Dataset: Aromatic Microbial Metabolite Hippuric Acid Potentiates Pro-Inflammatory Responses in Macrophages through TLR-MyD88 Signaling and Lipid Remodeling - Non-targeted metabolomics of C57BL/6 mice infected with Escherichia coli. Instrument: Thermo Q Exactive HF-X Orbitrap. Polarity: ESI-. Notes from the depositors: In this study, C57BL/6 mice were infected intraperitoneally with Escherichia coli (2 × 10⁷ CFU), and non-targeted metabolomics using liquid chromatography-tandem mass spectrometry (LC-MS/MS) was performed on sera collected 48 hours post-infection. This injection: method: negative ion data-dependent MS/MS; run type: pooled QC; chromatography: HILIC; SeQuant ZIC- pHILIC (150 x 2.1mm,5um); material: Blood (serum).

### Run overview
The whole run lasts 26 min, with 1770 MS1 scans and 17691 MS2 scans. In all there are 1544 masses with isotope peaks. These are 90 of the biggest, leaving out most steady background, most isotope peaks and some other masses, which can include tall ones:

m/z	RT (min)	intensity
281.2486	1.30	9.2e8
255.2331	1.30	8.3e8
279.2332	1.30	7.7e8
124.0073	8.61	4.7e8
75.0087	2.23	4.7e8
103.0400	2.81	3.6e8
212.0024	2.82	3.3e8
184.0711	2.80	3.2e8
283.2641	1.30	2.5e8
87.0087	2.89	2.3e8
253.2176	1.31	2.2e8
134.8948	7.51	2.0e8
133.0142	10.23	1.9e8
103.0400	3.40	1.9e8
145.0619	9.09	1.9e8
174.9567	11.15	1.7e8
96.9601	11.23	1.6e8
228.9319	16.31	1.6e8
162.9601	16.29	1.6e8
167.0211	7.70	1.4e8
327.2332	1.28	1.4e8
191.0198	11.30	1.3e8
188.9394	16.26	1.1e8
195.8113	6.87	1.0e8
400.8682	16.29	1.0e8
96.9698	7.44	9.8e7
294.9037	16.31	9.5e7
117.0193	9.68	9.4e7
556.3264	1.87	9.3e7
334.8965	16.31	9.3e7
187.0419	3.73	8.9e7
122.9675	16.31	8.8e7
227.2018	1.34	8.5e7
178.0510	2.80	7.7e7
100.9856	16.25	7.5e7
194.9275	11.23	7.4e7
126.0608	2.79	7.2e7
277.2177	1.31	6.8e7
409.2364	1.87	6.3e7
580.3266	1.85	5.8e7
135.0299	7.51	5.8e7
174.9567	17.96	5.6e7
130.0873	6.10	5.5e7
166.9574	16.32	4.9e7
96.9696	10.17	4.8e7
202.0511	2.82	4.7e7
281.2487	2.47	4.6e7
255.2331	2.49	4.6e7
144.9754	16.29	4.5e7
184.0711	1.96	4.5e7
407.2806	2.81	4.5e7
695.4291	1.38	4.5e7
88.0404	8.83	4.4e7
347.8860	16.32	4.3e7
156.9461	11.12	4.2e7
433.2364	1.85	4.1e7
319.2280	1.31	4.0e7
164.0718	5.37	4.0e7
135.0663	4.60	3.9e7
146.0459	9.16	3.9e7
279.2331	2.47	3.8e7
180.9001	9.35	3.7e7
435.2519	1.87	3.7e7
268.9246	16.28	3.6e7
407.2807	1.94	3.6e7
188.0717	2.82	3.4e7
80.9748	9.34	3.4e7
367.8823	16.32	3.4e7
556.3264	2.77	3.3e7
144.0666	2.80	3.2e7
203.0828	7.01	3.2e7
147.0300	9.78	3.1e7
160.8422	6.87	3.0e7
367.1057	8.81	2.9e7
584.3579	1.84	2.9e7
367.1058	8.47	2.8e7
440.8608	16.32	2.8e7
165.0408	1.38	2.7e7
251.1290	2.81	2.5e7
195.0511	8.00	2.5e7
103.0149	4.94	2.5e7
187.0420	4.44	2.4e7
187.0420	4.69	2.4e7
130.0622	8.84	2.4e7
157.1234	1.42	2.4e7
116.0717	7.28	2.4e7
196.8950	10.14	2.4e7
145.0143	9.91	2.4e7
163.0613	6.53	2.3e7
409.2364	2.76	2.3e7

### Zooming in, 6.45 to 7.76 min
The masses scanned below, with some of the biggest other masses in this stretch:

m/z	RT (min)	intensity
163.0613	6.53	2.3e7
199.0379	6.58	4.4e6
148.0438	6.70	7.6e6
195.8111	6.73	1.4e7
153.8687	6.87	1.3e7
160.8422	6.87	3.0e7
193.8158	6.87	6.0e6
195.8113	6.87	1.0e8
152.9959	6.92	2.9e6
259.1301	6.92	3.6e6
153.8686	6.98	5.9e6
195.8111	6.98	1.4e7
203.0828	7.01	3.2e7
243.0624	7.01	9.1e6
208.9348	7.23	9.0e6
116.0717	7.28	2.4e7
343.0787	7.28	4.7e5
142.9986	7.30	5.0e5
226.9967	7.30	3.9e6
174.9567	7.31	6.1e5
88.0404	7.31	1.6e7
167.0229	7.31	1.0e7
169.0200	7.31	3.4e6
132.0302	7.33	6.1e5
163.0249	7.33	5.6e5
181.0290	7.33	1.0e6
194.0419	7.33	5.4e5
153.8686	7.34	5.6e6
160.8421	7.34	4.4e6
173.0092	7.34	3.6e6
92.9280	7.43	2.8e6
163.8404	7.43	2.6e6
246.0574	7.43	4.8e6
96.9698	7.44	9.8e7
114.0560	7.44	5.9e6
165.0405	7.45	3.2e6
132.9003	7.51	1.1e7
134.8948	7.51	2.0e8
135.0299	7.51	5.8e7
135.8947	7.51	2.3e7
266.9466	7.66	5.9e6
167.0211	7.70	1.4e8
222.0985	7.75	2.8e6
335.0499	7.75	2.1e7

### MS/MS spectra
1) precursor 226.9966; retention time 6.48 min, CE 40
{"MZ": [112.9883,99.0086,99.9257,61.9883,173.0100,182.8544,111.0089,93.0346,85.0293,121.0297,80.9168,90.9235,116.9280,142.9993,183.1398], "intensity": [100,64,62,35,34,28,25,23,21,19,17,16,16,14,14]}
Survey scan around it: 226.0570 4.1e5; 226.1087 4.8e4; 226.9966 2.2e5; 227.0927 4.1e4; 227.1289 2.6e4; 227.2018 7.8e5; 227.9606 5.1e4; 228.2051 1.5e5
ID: Tentative composition C6H8ClO7-. This scan alone may not settle the call. Confidence 0.79. The spectrum may be mixed.
Peak formulas, by exact mass: m/z 85.0293 C4H5O2-; m/z 99.0086 C4H3O3-; m/z 111.0089 C5H3O3-; m/z 112.9883 C4HO4-; m/z 142.9993 C5H3O5-; m/z 173.0100 C6H5O6-

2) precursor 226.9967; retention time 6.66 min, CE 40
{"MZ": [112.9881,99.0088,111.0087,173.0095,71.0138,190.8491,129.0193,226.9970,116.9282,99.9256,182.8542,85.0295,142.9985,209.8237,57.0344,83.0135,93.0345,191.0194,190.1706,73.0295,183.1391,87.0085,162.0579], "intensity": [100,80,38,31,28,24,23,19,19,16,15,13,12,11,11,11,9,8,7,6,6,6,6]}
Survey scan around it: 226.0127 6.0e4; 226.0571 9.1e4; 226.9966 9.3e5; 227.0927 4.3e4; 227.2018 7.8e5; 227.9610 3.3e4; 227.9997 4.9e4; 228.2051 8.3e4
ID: Likely formula C6H9ClO7 ([M-H]-, ion C6H8ClO7-). Confidence 0.78.
Peak formulas, by exact mass: m/z 57.0344 C3H5O-; m/z 71.0138 C3H3O2-; m/z 73.0295 C3H5O2-; m/z 83.0135 C4H3O2-; m/z 85.0295 C4H5O2-; m/z 87.0085 C3H3O3-; m/z 99.0088 C4H3O3-; m/z 111.0087 C5H3O3-; m/z 112.9881 C4HO4-; m/z 129.0193 C5H5O4-; m/z 142.9985 C5H3O5-; m/z 173.0095 C6H5O6-; m/z 191.0194 C6H7O7-; m/z 226.9970 precursor
Structure candidates, most likely first: O=C1OC(C(O)CO)C2(O)OC12O as [M+Cl]- 0.08; 5-[(1S)-1,2-dihydroxyethyl]-4-hydroperoxyoxolane-2,3-dione, O=C1OC(C(O)CO)C(OO)C1=O as [M+Cl]- 0.07; 5-[(1S)-1,2-dihydroxyethyl]-3,3-dihydroxyoxolane-2,4-dione, O=C1OC(C(O)CO)C(=O)C1(O)O as [M+Cl]- 0.06; O=C(O)C(O)C(O)C(Cl)C(O)C(=O)O as [M-H]- (in silico) 0.04; something else 0.75

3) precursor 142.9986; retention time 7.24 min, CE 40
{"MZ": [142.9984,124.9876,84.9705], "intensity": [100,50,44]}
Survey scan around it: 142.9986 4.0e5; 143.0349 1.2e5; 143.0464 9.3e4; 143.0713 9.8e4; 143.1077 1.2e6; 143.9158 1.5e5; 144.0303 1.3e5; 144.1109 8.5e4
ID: Ion formula C5H3O5-; adduct and structure open. This scan alone may not settle the call. Confidence 0.96. The spectrum may be mixed.
Structure candidates for C5H4O5 [M-H]-, most likely first: 2,4-dihydroxyfuran-3-carboxylic acid, O=C(O)c1c(O)coc1O 0.07; 2,3,4,5-tetrahydroxycyclopenta-2,4-dien-1-one, O=C1C(O)=C(O)C(O)=C1O 0.03; something else 0.90

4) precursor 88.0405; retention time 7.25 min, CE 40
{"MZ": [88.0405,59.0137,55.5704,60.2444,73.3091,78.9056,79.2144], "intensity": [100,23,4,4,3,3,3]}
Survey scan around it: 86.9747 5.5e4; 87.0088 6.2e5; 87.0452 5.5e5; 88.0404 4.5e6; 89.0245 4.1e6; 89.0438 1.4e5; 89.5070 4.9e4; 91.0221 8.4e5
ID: Likely formula C3H7NO2 ([M-H]-, ion C3H6NO2-). This scan alone may not settle the call. Confidence 0.85.
Peak formulas, by exact mass: m/z 59.0137 C2H3O2-; m/z 88.0405 precursor

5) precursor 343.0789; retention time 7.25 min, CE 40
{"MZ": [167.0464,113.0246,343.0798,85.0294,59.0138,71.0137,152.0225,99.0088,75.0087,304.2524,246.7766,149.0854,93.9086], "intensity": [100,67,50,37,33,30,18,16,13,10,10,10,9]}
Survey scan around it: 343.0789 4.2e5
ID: Mass differences fit C6H8O6 to 167.0464. Candidate ion formulas, none certain: C13H15N2O9- 0.69. Top candidate: [M-H]- of C13H16N2O9. Assuming C13H15N2O9-: peaks explained: 167.0464 C7H7N2O3-, 113.0246 C5H5O3-, 99.0088 C4H3O3-, 85.0294 C4H5O2-, 75.0087 C2H3O3-, 71.0137 C3H3O2-, 59.0138 C2H3O2-. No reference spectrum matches.

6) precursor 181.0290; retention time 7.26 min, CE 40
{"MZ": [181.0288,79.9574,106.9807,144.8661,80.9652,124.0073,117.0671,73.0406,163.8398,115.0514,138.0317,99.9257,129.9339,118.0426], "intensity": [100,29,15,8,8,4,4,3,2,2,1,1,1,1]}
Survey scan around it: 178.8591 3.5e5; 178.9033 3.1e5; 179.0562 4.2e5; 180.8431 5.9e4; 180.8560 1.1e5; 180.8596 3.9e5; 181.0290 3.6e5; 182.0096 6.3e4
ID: Likely 2-[(2-aminoacetyl)amino]ethanesulfonic acid, NCC(=O)NCCS(=O)(=O)O (C4H10N2O4S, [M-H]-). Confidence 0.73. The spectrum may be mixed.
Peak formulas, by exact mass: m/z 73.0406 C2H5N2O-; m/z 80.9652 HO3S-; m/z 106.9807 C2H3O3S-; m/z 115.0514 C4H7N2O2-; m/z 117.0671 C4H9N2O2-; m/z 124.0073 C2H6NO3S- taurine; m/z 181.0288 precursor
Structure candidates for C4H10N2O4S [M-H]-, most likely first: 2-[(2-aminoacetyl)amino]ethanesulfonic acid, NCC(=O)NCCS(=O)(=O)O 0.73; something else 0.27

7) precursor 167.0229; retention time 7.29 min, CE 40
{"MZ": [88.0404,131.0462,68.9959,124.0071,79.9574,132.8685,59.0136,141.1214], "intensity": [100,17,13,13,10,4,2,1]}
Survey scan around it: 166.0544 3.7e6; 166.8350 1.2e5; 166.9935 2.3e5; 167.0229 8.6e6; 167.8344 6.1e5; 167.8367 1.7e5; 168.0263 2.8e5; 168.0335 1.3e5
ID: Likely formula C4H8N2O3 ([M+Cl]-, ion C4H8ClN2O3-). Confidence 0.85.
Peak formulas, by exact mass: m/z 88.0404 C3H6NO2-; m/z 131.0462 C4H7N2O3-
Structure candidates for C4H8N2O3 [M+Cl]-, most likely first: 2-(carbamoylamino)propanoic acid, CC(NC(N)=O)C(=O)O 0.10; something else 0.90

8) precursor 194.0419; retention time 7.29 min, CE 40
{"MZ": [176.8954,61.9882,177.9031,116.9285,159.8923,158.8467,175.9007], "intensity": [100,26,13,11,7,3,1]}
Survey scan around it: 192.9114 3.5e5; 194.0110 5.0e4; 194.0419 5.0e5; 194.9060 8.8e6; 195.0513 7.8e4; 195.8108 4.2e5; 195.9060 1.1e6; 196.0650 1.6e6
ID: Comes out with scan 7, and the two masses fit one molecule, C4H8N2O3, as [M+Cl]- there and [M+NO3]- here. Going by this scan only: Likely inorganic or metal-containing ion. Confidence 0.80.

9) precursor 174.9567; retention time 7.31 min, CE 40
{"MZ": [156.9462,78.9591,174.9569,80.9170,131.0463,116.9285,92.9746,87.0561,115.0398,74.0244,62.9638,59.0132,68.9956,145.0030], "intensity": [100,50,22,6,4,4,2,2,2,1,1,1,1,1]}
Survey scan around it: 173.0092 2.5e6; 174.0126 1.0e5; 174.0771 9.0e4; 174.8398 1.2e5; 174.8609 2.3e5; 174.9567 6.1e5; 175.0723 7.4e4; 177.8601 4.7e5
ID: Likely Medronic acid, O=P(O)(O)CP(=O)(O)O (CH6O6P2, [M-H]-). Confidence 0.79. Class: Organic phosphonic acids and derivatives.
Peak formulas, by exact mass: m/z 78.9591 O3P- metaphosphate; m/z 156.9462 CH3O5P2-; m/z 174.9569 precursor
Structure candidates for CH6O6P2 [M-H]-, most likely first: Medronic acid, O=P(O)(O)CP(=O)(O)O 0.79; [hydroxy(hydroxymethyl)phosphoryl]phosphonic acid, O=P(O)(O)P(=O)(O)CO 0.05; something else 0.16

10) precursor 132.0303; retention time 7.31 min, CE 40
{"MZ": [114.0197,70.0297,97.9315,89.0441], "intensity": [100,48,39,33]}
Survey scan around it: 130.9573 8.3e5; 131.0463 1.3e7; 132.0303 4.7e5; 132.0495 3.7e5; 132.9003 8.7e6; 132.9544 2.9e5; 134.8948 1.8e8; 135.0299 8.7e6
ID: Likely formula C4H7NO4 ([M-H]-, ion C4H6NO4-). Confidence 0.79.
Peak formulas, by exact mass: m/z 70.0297 C3H4NO-; m/z 114.0197 C4H4NO3-
Structure candidates for C4H7NO4 [M-H]-, most likely first: 4-(hydroxyamino)-4-oxobutanoic acid, O=C(O)CCC(=O)NO 0.07; CC(=NO)C(O)C(=O)O (in silico) 0.07; Aspartic acid, NC(CC(=O)O)C(=O)O 0.04; something else 0.82

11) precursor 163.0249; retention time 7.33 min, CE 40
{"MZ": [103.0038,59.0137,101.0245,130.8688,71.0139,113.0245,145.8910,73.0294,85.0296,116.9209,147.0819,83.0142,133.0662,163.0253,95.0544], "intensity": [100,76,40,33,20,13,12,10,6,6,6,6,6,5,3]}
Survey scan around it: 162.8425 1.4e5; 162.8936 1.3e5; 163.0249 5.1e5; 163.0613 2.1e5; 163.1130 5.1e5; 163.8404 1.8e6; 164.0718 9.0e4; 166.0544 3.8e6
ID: Ion formula C5H7O6-; adduct and structure open. Confidence 0.99.
Peak formulas, by exact mass: m/z 59.0137 C2H3O2-; m/z 71.0139 C3H3O2-; m/z 73.0294 C3H5O2-; m/z 83.0142 C4H3O2-; m/z 85.0296 C4H5O2-; m/z 101.0245 C4H5O3-; m/z 103.0038 C3H3O4-; m/z 163.0253 precursor

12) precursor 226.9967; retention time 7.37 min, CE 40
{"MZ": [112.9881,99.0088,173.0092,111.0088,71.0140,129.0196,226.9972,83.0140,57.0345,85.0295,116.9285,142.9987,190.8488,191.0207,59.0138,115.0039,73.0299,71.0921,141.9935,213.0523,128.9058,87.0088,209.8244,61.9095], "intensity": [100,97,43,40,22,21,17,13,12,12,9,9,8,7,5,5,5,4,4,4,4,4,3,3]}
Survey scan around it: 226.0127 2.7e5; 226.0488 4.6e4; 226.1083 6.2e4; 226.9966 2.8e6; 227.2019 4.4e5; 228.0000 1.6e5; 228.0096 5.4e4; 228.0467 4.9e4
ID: Likely formula C6H9ClO7 ([M-H]-, ion C6H8ClO7-). Confidence 0.80.
Peak formulas, by exact mass: m/z 57.0345 C3H5O-; m/z 59.0138 C2H3O2-; m/z 71.0140 C3H3O2-; m/z 73.0299 C3H5O2-; m/z 83.0140 C4H3O2-; m/z 85.0295 C4H5O2-; m/z 99.0088 C4H3O3-; m/z 111.0088 C5H3O3-; m/z 112.9881 C4HO4-; m/z 115.0039 C4H3O4-; m/z 129.0196 C5H5O4-; m/z 142.9987 C5H3O5-; m/z 173.0092 C6H5O6-; m/z 191.0207 C6H7O7-; m/z 226.9972 precursor
Structure candidates, most likely first: O=C1OC(C(O)CO)C2(O)OC12O as [M+Cl]- 0.08; 5-[(1S)-1,2-dihydroxyethyl]-4-hydroperoxyoxolane-2,3-dione, O=C1OC(C(O)CO)C(OO)C1=O as [M+Cl]- 0.07; 5-[(1S)-1,2-dihydroxyethyl]-3,3-dihydroxyoxolane-2,4-dione, O=C1OC(C(O)CO)C(=O)C1(O)O as [M+Cl]- 0.06; O=C(O)C(O)C(O)C(Cl)C(O)C(=O)O as [M-H]- (in silico) 0.04; something else 0.75

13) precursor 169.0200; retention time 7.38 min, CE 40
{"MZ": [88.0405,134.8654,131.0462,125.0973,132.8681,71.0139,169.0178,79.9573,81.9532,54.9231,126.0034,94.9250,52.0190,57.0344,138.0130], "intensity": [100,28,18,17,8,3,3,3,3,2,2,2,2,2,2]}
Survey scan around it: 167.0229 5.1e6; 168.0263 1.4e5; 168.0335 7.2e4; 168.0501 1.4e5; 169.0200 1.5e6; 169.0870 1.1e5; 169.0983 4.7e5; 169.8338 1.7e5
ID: No formula scored well. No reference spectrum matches.

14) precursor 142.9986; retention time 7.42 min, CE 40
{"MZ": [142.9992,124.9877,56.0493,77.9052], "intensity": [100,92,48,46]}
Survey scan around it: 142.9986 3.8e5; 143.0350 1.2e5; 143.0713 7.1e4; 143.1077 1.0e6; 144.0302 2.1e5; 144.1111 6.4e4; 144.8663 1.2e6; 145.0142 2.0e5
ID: Likely formula C5H4O5 ([M-H]-, ion C5H3O5-). The spectrum may be mixed.

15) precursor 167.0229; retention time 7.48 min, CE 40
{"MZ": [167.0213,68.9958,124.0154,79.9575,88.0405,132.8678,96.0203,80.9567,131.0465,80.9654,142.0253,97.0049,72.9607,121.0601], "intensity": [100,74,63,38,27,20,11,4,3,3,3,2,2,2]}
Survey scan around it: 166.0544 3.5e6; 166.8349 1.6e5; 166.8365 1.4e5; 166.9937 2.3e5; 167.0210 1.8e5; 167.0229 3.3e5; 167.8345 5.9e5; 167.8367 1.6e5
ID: No formula scored well. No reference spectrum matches. The spectrum may be mixed.

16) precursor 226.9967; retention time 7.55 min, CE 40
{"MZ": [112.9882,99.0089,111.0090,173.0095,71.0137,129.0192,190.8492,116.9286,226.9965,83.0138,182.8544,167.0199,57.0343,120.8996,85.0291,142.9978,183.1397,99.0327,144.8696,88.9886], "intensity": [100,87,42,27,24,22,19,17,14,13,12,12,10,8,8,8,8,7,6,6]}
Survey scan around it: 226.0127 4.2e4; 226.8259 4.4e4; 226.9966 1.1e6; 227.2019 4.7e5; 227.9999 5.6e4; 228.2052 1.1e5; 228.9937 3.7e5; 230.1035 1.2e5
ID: Likely formula C6H9ClO7 ([M-H]-, ion C6H8ClO7-). Confidence 0.78.
Peak formulas, by exact mass: m/z 57.0343 C3H5O-; m/z 71.0137 C3H3O2-; m/z 83.0138 C4H3O2-; m/z 85.0291 C4H5O2-; m/z 88.9886 C2HO4-; m/z 99.0089 C4H3O3-; m/z 111.0090 C5H3O3-; m/z 112.9882 C4HO4-; m/z 129.0192 C5H5O4-; m/z 142.9978 C5H3O5-; m/z 167.0199 C4H7O7-; m/z 173.0095 C6H5O6-; m/z 226.9965 precursor
Structure candidates, most likely first: O=C1OC(C(O)CO)C2(O)OC12O as [M+Cl]- 0.08; 5-[(1S)-1,2-dihydroxyethyl]-4-hydroperoxyoxolane-2,3-dione, O=C1OC(C(O)CO)C(OO)C1=O as [M+Cl]- 0.07; 5-[(1S)-1,2-dihydroxyethyl]-3,3-dihydroxyoxolane-2,4-dione, O=C1OC(C(O)CO)C(=O)C1(O)O as [M+Cl]- 0.06; O=C(O)C(O)C(O)C(Cl)C(O)C(=O)O as [M-H]- (in silico) 0.04; something else 0.75

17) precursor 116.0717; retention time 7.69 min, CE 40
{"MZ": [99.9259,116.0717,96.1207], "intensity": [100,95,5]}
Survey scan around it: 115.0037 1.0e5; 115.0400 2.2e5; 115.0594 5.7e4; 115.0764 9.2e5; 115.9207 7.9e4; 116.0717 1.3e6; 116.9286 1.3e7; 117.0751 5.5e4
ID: Ion formula C5H10NO2-; adduct and structure open. May be an in-source fragment.

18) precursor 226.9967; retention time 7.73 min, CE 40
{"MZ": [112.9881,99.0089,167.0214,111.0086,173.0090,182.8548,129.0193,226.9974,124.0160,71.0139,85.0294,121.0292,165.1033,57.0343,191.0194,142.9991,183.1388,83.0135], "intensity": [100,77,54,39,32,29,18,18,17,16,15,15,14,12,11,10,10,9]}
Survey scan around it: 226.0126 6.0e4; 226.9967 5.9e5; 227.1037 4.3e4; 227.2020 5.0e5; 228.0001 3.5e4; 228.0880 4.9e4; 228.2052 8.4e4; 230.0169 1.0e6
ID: Likely formula C6H9ClO7 ([M-H]-, ion C6H8ClO7-). This scan alone may not settle the call. Confidence 0.75. The spectrum may be mixed.
Peak formulas, by exact mass: m/z 57.0343 C3H5O-; m/z 71.0139 C3H3O2-; m/z 83.0135 C4H3O2-; m/z 85.0294 C4H5O2-; m/z 99.0089 C4H3O3-; m/z 111.0086 C5H3O3-; m/z 112.9881 C4HO4-; m/z 124.0160 C6H4O3-•; m/z 129.0193 C5H5O4-; m/z 142.9991 C5H3O5-; m/z 173.0090 C6H5O6-; m/z 191.0194 C6H7O7-; m/z 226.9974 precursor
Structure candidates, most likely first: O=C1OC(C(O)CO)C2(O)OC12O as [M+Cl]- 0.06; 5-[(1S)-1,2-dihydroxyethyl]-4-hydroperoxyoxolane-2,3-dione, O=C1OC(C(O)CO)C(OO)C1=O as [M+Cl]- 0.05; 5-[(1S)-1,2-dihydroxyethyl]-3,3-dihydroxyoxolane-2,4-dione, O=C1OC(C(O)CO)C(=O)C1(O)O as [M+Cl]- 0.05; O=C(O)C(O)C(O)C(Cl)C(O)C(=O)O as [M-H]- (in silico) 0.03; something else 0.81

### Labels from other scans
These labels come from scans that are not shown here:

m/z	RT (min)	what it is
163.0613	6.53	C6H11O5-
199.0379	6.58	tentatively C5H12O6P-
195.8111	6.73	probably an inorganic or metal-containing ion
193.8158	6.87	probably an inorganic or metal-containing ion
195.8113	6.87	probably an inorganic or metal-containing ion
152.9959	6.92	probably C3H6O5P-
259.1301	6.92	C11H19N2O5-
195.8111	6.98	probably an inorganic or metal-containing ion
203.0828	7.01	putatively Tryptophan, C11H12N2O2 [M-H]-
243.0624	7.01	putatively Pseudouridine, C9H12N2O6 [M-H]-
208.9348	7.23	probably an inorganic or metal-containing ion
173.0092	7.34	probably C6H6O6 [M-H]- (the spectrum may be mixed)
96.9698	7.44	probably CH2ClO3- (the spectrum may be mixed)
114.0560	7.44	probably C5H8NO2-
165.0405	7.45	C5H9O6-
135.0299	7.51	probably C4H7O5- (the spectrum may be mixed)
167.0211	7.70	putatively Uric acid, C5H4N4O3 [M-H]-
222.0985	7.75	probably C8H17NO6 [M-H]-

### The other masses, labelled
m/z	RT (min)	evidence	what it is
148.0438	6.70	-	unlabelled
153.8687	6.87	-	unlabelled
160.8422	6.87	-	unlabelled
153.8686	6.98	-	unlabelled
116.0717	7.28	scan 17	probably C5H10NO2-
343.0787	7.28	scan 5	unlabelled
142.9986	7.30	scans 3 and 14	probably C5H4O5 [M-H]- (the spectrum may be mixed)
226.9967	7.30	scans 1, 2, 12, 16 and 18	probably C6H9ClO7 [M-H]-
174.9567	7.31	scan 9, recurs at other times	likely Medronic acid, CH6O6P2 [M-H]- (perhaps background, or a peak's tail)
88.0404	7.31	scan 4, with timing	C3H6NO2-, probably an in-source fragment of the molecule that gives 167.0229 (C4H8N2O3)
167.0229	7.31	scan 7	probably C4H8N2O3 [M+Cl]-
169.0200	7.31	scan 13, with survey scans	probably an isotope peak of 167.0229
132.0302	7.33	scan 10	probably C4H7NO4 [M-H]-
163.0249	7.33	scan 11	C5H7O6-
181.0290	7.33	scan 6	likely 2-[(2-aminoacetyl)amino]ethanesulfonic acid, C4H10N2O4S [M-H]- (the spectrum may be mixed)
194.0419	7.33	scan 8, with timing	probably [M+NO3]- of the molecule that gives 167.0229 (C4H8N2O3)
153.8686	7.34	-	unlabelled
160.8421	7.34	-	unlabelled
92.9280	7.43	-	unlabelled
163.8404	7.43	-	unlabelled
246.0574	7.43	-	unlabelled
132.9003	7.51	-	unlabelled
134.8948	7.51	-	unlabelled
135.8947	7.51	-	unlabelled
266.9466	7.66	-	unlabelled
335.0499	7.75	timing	probably [2M-H]- of the molecule that gives 167.0211 (putatively Uric acid)

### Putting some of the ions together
- At 7.31 min, 3 masses probably come from one molecule, C4H8N2O3: 167.0229 [M+Cl]-, 194.0419 [M+NO3]- and 88.0404 fragment.
- At 7.70 min, 2 masses probably come from one molecule, putatively Uric acid (C5H4N4O3): 167.0211 [M-H]- and 335.0499 [2M-H]-.